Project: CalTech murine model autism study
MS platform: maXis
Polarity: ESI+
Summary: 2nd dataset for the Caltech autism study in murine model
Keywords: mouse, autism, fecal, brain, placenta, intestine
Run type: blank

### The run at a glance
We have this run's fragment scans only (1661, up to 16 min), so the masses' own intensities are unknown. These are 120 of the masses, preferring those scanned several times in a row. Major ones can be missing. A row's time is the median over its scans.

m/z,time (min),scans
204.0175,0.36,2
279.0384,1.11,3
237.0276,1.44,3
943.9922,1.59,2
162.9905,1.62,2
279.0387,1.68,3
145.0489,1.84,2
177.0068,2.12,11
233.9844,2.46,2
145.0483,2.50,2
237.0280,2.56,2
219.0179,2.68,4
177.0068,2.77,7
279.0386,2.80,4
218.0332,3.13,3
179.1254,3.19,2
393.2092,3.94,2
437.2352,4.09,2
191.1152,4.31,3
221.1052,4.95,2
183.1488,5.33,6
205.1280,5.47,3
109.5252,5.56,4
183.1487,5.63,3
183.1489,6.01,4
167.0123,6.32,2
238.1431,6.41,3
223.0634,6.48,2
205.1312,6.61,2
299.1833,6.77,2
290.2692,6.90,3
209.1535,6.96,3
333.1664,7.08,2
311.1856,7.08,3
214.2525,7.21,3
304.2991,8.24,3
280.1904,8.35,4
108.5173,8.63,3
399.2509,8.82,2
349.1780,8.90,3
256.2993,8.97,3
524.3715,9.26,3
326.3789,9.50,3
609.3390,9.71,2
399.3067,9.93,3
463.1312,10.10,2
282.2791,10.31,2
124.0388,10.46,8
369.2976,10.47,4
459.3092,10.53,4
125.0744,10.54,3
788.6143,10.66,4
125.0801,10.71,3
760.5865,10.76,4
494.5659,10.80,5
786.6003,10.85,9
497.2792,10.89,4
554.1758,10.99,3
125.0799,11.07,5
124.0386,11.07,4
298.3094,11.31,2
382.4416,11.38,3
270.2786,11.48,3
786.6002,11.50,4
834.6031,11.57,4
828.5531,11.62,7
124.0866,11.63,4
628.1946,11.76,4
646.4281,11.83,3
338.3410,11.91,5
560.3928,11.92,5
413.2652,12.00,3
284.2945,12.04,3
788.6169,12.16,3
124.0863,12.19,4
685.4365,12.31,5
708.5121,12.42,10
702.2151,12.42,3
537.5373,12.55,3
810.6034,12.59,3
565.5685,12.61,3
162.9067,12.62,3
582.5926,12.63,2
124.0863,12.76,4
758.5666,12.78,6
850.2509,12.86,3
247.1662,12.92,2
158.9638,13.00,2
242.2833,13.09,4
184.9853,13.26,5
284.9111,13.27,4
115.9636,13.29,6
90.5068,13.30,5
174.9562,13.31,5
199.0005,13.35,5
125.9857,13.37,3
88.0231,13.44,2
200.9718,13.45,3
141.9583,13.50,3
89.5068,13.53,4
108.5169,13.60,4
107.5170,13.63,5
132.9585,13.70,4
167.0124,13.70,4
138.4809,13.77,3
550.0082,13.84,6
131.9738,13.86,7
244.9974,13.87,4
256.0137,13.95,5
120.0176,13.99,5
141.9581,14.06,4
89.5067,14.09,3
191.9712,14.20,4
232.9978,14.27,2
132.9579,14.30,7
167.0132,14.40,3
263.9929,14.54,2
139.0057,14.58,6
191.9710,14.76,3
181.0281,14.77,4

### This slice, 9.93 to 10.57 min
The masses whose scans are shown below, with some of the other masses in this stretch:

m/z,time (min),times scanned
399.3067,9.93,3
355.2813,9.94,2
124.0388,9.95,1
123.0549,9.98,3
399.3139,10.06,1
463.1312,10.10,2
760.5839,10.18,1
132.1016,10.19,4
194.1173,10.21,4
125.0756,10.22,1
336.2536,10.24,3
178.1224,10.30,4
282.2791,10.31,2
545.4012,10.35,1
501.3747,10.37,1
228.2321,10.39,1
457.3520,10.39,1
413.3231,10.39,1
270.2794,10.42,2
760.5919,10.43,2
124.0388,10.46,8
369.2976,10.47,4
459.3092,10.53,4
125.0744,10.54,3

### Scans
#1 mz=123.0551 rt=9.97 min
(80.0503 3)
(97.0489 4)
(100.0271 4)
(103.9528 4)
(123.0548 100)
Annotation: Mass differences fit HNCO to 80.0503. Composition C6H7N2O+; not identified further. This scan alone may not settle the call.

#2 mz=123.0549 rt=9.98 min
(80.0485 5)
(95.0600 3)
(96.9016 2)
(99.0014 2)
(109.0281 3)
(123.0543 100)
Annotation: Assigned product ions: 95.0600 C5H7N2+, 80.0485 C5H6N+. C6H7N2O+; most likely C6H6N2O as [M+H]+. No structure assigned. (p = 0.97).
Chance of each structure for C6H6N2O [M+H]+:
- 26% Nicotinamide, NC(=O)c1cccnc1
- 11% Isonicotinamide, NC(=O)c1ccncc1
- 3% CC1=NNC(=O)C12C=C2 (in silico)
- 60% something else

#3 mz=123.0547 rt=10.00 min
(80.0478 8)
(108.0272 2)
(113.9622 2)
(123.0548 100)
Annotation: Mass differences fit HNCO to 80.0478. Composition C6H7N2O+; not identified further. This scan alone may not settle the call.

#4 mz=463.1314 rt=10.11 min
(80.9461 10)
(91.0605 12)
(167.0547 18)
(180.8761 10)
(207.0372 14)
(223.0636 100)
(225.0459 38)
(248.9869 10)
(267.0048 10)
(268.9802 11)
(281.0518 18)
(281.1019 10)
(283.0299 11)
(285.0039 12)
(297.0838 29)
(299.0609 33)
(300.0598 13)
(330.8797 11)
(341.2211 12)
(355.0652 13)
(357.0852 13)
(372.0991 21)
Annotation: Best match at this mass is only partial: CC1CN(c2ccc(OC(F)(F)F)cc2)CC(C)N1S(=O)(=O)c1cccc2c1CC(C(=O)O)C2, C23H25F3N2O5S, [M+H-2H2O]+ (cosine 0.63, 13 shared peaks).

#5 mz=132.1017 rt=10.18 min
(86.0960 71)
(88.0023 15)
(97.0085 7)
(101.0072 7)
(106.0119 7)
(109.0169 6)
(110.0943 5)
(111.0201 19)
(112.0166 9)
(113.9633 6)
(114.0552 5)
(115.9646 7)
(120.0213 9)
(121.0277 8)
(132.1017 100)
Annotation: Mass differences fit CH2O2 to 86.0960. [M+H]+ of C6H13NO2; a weak lead is Leucine, CC(C)CC(N)C(=O)O or something close to it.

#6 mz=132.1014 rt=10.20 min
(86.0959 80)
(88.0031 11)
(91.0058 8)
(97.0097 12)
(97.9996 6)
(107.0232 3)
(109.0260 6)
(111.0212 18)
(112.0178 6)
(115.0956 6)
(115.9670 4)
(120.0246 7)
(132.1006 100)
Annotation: Mass differences fit CH2O2 to 86.0959. [M+H]+ of C6H13NO2; a weak lead is Leucine, CC(C)CC(N)C(=O)O or something close to it. (p = 0.58) Likely class: Carboxylic acids and derivatives. This scan alone may not settle the call.

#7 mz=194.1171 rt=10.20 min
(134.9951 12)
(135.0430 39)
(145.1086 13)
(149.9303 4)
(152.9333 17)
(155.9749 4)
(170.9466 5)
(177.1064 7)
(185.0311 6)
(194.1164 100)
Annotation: Mass differences fit C3H9N to 135.0430. Best ion formula, uncertain: C11H16NO2+.

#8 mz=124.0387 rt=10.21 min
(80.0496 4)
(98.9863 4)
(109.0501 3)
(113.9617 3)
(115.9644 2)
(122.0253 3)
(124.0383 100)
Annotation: Mass differences fit CO2 to 80.0496. Tentatively nicotinic acid, O=C(O)c1cccnc1 (C6H5NO2, [M+H]+).

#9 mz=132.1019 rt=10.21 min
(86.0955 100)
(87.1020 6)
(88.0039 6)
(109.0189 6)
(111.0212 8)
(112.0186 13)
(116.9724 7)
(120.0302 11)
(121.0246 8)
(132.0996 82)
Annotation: Mass differences fit CH2O2 to 86.0955. Candidate ion formulas, none certain: C6H14NO2+ 0.21.

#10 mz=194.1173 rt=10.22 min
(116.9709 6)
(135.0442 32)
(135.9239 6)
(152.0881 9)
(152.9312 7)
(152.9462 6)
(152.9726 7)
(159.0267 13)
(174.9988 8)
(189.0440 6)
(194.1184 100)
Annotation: Mass differences fit C3H9N to 135.0442. Best ion formula, uncertain: C11H16NO2+.

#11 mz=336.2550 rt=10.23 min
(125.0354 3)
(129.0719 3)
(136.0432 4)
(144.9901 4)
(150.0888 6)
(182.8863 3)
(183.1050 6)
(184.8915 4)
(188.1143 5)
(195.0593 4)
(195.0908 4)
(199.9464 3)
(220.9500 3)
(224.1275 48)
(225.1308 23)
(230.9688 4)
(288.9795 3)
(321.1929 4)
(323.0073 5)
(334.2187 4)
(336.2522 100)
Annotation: Best ion formula, uncertain: C20H34NO3+. (p = 0.74)

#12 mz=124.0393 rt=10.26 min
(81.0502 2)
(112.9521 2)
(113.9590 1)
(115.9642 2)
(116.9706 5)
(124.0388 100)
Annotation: Best ion formula, uncertain: C6H6NO2+.

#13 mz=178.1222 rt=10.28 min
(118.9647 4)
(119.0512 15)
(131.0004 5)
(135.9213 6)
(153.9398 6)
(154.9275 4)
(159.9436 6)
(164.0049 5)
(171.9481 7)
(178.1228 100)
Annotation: Composition C11H16NO+; not identified further. This scan alone may not settle the call.

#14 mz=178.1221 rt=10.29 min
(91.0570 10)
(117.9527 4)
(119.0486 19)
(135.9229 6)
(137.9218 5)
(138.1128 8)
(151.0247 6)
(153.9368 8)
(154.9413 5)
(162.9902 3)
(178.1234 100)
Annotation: Mass differences fit C3H9N to 119.0486. Composition C11H16NO+; not identified further.

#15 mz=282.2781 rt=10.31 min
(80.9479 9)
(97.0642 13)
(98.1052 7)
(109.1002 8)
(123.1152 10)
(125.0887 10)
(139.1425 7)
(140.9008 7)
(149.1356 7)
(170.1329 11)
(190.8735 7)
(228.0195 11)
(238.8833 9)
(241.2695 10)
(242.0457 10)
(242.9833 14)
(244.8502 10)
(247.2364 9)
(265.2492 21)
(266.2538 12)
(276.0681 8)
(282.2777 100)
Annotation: Composition C18H36NO+; not identified further.

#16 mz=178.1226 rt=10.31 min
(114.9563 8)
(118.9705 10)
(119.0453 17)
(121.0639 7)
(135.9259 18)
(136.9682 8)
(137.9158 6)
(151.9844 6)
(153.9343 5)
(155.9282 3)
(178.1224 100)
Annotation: Composition C11H16NO+; not identified further. This scan alone may not settle the call.

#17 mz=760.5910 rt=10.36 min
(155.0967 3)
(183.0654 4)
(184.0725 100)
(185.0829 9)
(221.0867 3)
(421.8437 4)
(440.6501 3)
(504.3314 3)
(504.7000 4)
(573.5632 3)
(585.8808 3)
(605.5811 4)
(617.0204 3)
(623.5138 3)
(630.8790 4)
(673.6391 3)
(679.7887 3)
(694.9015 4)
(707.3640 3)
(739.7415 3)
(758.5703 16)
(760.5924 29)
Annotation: Likely the lipid PC 34:1 (C42H82NO8P, [M+H]+). This scan alone may not settle the call. (p = 0.80)

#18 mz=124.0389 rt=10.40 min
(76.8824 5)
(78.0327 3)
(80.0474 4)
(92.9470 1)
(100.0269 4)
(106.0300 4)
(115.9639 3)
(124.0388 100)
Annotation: Mass differences fit CH2O2 to 78.0327. C6H6NO2+; most likely C6H5NO2 as [M+H]+. No structure assigned.

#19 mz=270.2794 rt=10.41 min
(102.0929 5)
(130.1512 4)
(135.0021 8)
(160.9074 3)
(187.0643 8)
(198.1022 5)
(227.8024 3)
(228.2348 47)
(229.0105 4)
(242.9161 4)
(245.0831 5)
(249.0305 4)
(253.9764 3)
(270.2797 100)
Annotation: Best ion formula, uncertain: C17H36NO+. This scan alone may not settle the call.

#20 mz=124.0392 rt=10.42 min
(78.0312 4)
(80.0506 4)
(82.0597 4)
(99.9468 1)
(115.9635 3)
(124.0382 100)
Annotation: Composition C6H6NO2+; not identified further.

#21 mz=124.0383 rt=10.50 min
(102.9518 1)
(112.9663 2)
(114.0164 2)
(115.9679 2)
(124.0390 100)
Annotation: Composition C6H6NO2+; not identified further. This scan alone may not settle the call.

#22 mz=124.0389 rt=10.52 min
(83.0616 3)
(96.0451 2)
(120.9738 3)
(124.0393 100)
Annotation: Mass differences fit CO to 96.0451. Best ion formula, uncertain: C6H6NO2+. This scan alone may not settle the call.

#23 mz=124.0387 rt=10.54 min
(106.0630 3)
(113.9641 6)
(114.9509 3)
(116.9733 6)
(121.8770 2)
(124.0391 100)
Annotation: Best ion formula, uncertain: C6H6NO2+. This scan alone may not settle the call.

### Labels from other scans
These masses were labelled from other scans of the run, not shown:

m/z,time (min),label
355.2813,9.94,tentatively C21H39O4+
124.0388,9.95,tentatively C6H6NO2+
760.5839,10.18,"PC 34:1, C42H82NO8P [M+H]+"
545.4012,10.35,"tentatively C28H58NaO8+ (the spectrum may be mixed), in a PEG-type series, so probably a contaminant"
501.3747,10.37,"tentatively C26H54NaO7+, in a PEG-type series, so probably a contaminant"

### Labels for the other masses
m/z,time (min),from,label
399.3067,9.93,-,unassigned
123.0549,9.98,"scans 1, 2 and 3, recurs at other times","probably C6H6N2O [M+H]+ (perhaps background, or a peak's tail)"
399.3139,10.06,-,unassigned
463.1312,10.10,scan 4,unassigned
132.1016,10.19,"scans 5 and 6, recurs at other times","tentatively Leucine or an isomer, C6H13NO2 [M+H]+ (perhaps background, or a peak's tail)"
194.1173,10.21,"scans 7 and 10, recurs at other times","tentatively C11H16NO2+ (perhaps background, or a peak's tail)"
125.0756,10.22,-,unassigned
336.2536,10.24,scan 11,tentatively C20H34NO3+
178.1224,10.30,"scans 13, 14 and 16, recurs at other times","probably C11H16NO+ (perhaps background, or a peak's tail)"
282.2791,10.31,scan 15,probably C18H36NO+
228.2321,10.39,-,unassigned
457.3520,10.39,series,"likely an ethoxylated polymer, one of a series with steps of C2H4O"
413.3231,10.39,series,"likely an ethoxylated polymer, one of a series with steps of C2H4O"
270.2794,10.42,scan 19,tentatively C17H36NO+
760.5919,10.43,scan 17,"likely PC 34:1, C42H82NO8P [M+H]+"
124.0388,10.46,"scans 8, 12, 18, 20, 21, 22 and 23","tentatively nicotinic acid, C6H5NO2 [M+H]+"
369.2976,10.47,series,"likely an ethoxylated polymer, one of a series with steps of C2H4O"
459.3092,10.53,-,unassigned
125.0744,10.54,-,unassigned